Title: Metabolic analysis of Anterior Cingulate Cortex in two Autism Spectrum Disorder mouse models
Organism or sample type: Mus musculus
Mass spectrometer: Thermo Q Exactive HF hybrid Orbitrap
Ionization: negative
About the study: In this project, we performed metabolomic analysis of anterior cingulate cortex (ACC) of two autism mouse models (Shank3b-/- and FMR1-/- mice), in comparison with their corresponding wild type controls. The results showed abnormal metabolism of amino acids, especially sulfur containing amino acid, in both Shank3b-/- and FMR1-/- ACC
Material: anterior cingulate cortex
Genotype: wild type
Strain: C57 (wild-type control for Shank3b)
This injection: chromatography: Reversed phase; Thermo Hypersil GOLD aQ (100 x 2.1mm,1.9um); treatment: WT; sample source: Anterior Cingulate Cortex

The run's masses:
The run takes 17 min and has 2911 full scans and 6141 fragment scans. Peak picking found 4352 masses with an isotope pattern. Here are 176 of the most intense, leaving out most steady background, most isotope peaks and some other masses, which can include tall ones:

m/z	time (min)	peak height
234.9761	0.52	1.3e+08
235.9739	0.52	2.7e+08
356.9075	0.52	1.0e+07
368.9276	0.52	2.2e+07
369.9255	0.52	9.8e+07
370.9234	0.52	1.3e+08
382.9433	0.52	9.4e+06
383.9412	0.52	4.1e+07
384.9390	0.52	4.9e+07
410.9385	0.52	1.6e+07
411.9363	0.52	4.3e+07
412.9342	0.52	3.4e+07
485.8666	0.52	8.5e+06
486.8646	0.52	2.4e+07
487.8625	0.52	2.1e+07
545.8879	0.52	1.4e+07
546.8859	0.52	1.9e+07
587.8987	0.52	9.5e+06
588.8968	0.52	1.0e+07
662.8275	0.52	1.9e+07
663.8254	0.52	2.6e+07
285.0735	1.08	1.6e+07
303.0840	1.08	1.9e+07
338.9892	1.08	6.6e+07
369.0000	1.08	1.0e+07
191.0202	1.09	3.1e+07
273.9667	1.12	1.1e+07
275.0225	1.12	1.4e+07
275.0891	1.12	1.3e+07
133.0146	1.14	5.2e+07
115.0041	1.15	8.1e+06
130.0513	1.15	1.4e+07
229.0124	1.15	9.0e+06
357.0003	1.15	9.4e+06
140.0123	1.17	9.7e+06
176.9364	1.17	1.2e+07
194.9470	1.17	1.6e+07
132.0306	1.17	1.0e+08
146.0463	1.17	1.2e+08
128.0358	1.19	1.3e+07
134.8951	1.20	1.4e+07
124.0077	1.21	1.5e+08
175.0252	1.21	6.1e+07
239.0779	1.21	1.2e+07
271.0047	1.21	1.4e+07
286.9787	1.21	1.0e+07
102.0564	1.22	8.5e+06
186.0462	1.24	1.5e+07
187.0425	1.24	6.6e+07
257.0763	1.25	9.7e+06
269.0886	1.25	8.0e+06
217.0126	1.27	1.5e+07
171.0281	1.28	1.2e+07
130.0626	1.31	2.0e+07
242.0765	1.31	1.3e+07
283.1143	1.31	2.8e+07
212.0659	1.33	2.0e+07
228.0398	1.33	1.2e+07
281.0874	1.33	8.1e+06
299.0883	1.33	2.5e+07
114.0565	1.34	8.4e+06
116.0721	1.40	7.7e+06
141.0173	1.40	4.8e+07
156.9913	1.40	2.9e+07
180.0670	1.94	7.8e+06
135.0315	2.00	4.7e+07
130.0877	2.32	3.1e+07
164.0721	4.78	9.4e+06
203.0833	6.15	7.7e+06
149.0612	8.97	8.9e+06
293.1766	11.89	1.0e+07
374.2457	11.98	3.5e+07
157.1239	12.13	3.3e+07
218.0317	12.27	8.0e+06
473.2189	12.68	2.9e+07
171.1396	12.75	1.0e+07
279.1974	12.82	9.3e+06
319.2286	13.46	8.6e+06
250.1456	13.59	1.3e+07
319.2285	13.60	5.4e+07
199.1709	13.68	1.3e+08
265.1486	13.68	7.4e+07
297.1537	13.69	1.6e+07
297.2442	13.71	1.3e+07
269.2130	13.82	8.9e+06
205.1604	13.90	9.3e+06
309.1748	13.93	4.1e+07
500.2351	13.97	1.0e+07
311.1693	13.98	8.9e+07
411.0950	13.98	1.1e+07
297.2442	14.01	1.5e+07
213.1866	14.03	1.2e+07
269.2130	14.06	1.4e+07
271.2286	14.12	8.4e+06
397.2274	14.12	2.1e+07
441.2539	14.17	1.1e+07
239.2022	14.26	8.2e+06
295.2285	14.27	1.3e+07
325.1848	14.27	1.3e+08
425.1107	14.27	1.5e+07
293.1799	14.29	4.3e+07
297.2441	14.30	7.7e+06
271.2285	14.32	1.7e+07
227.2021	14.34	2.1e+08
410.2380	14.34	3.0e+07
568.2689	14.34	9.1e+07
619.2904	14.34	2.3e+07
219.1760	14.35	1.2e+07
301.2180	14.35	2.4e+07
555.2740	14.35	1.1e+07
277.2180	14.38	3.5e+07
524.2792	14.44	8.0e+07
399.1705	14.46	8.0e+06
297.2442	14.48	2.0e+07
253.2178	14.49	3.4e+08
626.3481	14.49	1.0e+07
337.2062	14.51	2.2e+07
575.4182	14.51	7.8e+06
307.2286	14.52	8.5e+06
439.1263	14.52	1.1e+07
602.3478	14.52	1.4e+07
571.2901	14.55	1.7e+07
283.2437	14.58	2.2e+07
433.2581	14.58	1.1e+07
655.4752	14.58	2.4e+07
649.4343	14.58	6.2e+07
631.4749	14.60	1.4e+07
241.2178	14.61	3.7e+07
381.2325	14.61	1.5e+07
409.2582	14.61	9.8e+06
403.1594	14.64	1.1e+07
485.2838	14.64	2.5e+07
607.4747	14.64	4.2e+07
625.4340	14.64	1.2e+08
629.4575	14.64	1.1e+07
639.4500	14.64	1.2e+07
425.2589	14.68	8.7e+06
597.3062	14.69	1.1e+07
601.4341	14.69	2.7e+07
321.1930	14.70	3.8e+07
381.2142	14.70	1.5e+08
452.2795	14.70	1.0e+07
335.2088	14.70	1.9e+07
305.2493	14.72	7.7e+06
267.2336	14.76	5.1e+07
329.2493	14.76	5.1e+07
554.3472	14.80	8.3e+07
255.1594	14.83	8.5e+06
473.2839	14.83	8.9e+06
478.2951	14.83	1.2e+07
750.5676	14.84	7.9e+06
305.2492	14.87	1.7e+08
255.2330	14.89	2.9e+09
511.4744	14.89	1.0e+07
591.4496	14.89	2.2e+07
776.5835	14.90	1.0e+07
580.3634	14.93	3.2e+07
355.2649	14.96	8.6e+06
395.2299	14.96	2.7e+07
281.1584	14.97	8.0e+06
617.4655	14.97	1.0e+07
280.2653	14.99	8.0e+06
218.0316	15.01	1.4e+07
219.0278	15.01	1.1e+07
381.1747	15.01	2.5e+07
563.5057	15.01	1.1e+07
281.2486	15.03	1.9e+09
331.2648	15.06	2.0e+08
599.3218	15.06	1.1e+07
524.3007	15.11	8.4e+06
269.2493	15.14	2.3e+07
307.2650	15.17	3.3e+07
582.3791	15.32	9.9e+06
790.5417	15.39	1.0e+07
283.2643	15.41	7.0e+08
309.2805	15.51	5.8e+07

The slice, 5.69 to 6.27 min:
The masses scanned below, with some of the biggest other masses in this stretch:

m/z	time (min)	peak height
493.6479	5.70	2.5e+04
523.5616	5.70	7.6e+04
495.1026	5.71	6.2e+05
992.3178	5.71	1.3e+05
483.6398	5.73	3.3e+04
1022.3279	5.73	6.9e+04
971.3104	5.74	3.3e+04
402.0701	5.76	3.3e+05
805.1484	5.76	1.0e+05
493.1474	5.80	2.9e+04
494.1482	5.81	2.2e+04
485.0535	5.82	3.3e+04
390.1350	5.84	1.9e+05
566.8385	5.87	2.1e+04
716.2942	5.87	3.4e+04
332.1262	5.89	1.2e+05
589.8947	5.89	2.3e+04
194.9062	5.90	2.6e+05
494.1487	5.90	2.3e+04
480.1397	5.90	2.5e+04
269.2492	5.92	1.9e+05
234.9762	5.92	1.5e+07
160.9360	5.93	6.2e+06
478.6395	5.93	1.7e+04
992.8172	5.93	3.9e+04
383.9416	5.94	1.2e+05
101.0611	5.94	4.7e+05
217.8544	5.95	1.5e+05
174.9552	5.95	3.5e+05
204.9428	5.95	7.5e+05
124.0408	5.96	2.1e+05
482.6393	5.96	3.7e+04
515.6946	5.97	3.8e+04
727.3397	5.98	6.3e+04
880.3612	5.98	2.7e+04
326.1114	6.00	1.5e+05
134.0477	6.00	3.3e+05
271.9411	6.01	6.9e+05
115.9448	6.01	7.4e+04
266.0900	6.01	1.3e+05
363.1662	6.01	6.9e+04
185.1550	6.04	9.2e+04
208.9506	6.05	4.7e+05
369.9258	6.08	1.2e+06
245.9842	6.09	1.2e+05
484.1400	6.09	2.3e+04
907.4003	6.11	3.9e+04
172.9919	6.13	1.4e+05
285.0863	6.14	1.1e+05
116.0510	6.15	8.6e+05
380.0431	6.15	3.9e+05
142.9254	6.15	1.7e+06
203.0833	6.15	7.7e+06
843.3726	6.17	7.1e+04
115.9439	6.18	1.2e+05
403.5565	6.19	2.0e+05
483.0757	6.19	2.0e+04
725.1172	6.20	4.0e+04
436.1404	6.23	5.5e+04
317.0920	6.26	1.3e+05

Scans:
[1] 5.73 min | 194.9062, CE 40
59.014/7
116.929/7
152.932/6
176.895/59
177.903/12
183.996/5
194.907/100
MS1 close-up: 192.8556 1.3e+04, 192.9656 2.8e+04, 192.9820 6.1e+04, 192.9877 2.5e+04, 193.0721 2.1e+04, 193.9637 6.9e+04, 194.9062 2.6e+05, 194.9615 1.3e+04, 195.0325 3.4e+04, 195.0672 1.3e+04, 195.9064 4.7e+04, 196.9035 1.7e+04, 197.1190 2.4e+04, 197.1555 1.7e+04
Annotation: Likely inorganic or metal-containing ion. Confidence 0.80.

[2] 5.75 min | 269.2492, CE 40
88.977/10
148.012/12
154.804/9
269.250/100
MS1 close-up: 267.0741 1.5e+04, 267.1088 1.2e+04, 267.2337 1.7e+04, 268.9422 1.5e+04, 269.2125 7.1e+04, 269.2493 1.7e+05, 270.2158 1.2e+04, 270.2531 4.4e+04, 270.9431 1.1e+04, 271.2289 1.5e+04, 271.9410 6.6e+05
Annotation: Composition C17H33O2-; not identified further.

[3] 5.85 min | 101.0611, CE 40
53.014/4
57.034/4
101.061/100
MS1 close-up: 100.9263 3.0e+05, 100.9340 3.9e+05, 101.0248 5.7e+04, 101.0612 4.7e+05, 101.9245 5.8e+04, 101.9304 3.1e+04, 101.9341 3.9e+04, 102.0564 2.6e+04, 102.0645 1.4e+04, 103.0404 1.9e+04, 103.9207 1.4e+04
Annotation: Tentative composition C5H9O2-. This scan alone may not settle the call. Confidence 0.82. The spectrum may be mixed.
Peak formulas, by exact mass: 101.061: C5H9O2- (precursor); 57.034: C3H5O- (C2H4O lost)

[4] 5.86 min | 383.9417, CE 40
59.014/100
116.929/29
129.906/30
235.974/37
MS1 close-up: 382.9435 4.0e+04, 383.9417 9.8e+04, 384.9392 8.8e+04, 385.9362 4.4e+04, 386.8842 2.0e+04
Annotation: Likely inorganic or metal-containing ion. Confidence 0.65.

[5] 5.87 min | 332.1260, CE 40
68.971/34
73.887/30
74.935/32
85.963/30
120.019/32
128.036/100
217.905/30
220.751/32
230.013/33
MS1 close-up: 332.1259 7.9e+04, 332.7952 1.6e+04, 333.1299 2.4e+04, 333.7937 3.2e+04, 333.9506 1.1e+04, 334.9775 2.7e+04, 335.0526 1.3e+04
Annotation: Tentatively Golotimod, NC(CCC(=O)NC(Cc1c[nH]c2ccccc12)C(=O)O)C(=O)O or a related isomer (C16H19N3O5, [M-H]-). Much of the strong signal is not assigned to this ion.

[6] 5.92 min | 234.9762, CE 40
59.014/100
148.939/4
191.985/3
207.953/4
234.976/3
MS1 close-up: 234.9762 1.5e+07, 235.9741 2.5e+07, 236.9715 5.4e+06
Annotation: Tentative formulas, best first: C6H4ClN2O6- 0.10.

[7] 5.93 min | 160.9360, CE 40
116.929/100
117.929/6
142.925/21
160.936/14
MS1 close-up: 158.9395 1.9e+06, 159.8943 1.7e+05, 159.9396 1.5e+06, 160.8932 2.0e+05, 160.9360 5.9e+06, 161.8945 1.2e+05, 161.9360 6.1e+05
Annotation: Likely inorganic or metal-containing ion. Confidence 0.80.

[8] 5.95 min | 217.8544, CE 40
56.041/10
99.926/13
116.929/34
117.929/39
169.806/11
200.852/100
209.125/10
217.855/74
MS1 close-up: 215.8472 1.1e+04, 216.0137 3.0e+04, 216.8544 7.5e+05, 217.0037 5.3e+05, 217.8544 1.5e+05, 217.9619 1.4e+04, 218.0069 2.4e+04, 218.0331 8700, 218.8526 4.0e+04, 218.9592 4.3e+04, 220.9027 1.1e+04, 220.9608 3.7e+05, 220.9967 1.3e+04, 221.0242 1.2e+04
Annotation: Likely inorganic or metal-containing ion. Confidence 0.80.

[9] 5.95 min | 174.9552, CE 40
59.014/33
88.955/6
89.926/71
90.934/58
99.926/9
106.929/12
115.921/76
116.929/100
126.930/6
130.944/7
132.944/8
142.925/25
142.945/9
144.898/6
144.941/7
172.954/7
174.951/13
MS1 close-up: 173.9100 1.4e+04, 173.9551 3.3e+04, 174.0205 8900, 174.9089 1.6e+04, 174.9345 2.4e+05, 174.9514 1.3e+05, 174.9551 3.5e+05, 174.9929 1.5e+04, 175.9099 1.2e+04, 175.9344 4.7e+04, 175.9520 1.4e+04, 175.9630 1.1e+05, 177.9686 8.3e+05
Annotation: Likely inorganic or metal-containing ion. Confidence 0.80. The spectrum may be mixed.

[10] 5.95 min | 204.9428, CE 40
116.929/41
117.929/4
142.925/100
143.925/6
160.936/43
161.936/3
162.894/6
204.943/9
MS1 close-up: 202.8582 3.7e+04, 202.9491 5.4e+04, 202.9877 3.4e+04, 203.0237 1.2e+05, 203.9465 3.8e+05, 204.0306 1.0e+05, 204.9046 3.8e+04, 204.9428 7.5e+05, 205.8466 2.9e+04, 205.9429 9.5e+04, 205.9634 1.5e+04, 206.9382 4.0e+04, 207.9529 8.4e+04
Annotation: Likely inorganic or metal-containing ion. Confidence 0.80.

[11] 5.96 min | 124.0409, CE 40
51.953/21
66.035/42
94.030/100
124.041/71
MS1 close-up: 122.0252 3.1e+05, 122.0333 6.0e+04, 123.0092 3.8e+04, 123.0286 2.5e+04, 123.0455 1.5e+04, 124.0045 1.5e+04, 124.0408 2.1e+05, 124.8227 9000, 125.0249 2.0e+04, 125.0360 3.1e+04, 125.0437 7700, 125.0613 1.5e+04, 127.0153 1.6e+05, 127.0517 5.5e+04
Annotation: C6H6NO2-; most likely C6H7NO2 as [M-H]-. No structure assigned. Confidence 0.89.
Peak formulas, by exact mass: 124.041: C6H6NO2- (precursor); 94.030: C5H4NO- (CH2O lost); 66.035: C4H4N- (C2H2O2 lost)
Chance of each structure for C6H7NO2 [M-H]-: 5-(hydroxymethyl)-1H-pyrrole-2-carbaldehyde, O=Cc1ccc(CO)[nH]1 9%; 2-hydroxy-1-(1H-pyrrol-2-yl)ethanone, O=C(CO)c1ccc[nH]1 (in silico) 6%; 6-(hydroxymethyl)pyridin-3-ol, OCc1ccc(O)cn1 4%; other 81%

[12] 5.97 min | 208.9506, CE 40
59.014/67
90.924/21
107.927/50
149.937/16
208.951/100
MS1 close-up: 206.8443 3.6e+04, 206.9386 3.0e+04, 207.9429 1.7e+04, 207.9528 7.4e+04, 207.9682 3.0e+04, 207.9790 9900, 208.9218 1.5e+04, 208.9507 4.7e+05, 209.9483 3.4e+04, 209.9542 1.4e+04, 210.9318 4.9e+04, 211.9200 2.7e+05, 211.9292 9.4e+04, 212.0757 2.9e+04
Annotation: Likely inorganic or metal-containing ion. Confidence 0.80.

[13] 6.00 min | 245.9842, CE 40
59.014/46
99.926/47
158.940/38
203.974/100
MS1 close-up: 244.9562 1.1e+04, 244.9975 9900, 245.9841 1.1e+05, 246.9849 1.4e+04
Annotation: Likely inorganic or metal-containing ion. Confidence 0.80.

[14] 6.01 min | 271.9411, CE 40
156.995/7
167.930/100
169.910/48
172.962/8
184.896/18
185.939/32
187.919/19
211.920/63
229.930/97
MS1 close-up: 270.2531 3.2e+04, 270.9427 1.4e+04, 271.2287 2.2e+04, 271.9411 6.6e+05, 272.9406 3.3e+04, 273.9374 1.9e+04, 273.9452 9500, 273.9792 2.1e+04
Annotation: Likely inorganic or metal-containing ion. Confidence 0.80.

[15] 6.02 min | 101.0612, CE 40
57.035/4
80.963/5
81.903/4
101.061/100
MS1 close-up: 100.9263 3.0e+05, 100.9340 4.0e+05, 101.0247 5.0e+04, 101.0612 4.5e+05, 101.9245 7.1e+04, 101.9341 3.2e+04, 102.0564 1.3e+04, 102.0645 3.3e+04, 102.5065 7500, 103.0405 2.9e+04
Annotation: C5H9O2-; most likely C5H10O2 as [M-H]-. No structure assigned. The spectrum may be mixed.

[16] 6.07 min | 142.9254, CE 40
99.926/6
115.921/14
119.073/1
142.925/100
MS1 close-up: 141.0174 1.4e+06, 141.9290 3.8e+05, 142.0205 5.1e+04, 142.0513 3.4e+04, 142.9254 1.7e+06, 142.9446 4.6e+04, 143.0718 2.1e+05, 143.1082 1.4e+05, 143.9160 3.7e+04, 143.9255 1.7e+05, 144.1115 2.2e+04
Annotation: Tentative composition C3BrN2-. This scan alone may not settle the call.

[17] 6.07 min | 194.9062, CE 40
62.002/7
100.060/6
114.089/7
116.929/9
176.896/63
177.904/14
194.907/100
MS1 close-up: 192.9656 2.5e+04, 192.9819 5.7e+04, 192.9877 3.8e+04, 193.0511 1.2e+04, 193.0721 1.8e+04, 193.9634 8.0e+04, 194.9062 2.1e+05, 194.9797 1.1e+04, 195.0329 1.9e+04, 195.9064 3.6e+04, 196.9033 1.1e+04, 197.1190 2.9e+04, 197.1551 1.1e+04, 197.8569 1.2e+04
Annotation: Likely inorganic or metal-containing ion. Confidence 0.80.

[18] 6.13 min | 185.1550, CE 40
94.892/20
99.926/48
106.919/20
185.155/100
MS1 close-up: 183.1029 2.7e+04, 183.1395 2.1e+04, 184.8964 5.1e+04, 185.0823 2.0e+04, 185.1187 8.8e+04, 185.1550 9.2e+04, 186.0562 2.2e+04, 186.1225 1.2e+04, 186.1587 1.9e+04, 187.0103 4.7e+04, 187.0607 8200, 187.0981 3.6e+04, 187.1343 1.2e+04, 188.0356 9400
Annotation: Composition C11H21O2-; not identified further. The spectrum may be mixed.

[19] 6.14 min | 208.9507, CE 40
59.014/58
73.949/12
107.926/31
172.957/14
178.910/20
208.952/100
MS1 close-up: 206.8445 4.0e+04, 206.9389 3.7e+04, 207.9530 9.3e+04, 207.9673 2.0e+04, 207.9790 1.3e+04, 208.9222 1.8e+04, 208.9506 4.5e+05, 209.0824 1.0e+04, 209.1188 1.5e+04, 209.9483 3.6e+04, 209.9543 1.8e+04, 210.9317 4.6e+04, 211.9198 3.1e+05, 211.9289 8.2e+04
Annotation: Likely inorganic or metal-containing ion. Confidence 0.80.

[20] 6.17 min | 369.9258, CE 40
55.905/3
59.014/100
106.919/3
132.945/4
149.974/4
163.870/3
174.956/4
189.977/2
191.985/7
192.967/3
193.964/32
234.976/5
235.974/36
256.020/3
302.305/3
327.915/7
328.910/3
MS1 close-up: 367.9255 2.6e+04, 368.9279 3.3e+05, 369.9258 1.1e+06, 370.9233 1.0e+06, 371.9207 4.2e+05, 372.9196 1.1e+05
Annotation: Likely inorganic or metal-containing ion. Confidence 0.80.

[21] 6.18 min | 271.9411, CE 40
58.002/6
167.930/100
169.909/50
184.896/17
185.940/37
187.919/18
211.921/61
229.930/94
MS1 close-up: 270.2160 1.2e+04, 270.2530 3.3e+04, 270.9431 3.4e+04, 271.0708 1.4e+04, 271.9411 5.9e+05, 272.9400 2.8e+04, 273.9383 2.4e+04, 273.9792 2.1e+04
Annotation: Likely inorganic or metal-containing ion. Confidence 0.80.

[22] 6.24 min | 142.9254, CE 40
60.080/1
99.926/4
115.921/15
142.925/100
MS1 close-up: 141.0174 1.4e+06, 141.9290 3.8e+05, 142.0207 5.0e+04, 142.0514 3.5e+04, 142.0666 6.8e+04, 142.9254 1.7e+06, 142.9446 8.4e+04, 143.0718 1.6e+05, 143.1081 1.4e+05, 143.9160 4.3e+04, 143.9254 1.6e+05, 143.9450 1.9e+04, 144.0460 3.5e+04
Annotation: Tentative composition C3BrN2-. This scan alone may not settle the call.

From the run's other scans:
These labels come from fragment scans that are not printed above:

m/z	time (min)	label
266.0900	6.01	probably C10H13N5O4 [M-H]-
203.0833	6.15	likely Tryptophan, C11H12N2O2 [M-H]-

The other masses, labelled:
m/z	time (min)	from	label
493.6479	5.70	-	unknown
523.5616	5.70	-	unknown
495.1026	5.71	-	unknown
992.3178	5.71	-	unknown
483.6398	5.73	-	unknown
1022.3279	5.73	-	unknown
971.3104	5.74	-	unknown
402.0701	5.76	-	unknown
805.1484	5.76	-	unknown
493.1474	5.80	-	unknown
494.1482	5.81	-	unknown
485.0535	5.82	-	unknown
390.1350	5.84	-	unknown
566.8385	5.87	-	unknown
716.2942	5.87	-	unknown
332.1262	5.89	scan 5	tentatively Golotimod or an isomer, C16H19N3O5 [M-H]- (the spectrum may be mixed)
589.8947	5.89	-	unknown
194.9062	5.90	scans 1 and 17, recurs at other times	probably an inorganic or metal-containing ion (perhaps background, or a peak's tail)
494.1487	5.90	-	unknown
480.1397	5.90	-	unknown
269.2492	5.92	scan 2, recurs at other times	probably C17H33O2- (perhaps background, or a peak's tail)
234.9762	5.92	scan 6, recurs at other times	unknown (perhaps background, or a peak's tail)
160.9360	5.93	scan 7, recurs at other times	probably an inorganic or metal-containing ion (perhaps background, or a peak's tail)
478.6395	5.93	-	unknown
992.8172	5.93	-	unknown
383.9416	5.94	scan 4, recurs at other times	probably an inorganic or metal-containing ion (perhaps background, or a peak's tail)
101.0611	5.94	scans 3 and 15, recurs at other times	probably C5H10O2 [M-H]- (the spectrum may be mixed) (perhaps background, or a peak's tail)
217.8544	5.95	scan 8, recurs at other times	probably an inorganic or metal-containing ion (perhaps background, or a peak's tail)
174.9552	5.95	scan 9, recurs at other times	probably an inorganic or metal-containing ion (perhaps background, or a peak's tail)
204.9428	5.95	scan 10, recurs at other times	probably an inorganic or metal-containing ion (perhaps background, or a peak's tail)
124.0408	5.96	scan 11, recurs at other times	probably C6H7NO2 [M-H]- (perhaps background, or a peak's tail)
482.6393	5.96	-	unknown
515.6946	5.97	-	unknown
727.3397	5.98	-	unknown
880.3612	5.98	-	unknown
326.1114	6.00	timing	probably [M+CH3COO]- of the molecule that gives 266.0900 (C10H13N5O4)
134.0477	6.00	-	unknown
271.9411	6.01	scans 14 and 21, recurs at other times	probably an inorganic or metal-containing ion (perhaps background, or a peak's tail)
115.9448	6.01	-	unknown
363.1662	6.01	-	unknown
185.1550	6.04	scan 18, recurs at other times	probably C11H21O2- (the spectrum may be mixed) (perhaps background, or a peak's tail)
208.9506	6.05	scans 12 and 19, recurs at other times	probably an inorganic or metal-containing ion (perhaps background, or a peak's tail)
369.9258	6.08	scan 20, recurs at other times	probably an inorganic or metal-containing ion (perhaps background, or a peak's tail)
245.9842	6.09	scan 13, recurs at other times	probably an inorganic or metal-containing ion (perhaps background, or a peak's tail)
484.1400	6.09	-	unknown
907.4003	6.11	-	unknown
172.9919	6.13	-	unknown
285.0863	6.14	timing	probably [M-H+CH3COONa]- of the molecule that gives 203.0833 (likely Tryptophan)
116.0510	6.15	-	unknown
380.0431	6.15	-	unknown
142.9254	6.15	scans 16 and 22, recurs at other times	tentatively C3BrN2- (perhaps background, or a peak's tail)
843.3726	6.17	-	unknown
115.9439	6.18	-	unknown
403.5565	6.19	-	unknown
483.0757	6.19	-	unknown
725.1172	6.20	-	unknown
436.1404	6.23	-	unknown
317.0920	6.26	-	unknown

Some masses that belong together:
- At 6.01 min, 2 masses probably come from one molecule, C10H13N5O4: 266.0900 [M-H]- and 326.1114 [M+CH3COO]-.
- At 6.15 min, 2 masses probably come from one molecule, likely Tryptophan (C11H12N2O2): 203.0833 [M-H]- and 285.0863 [M-H+CH3COONa]-.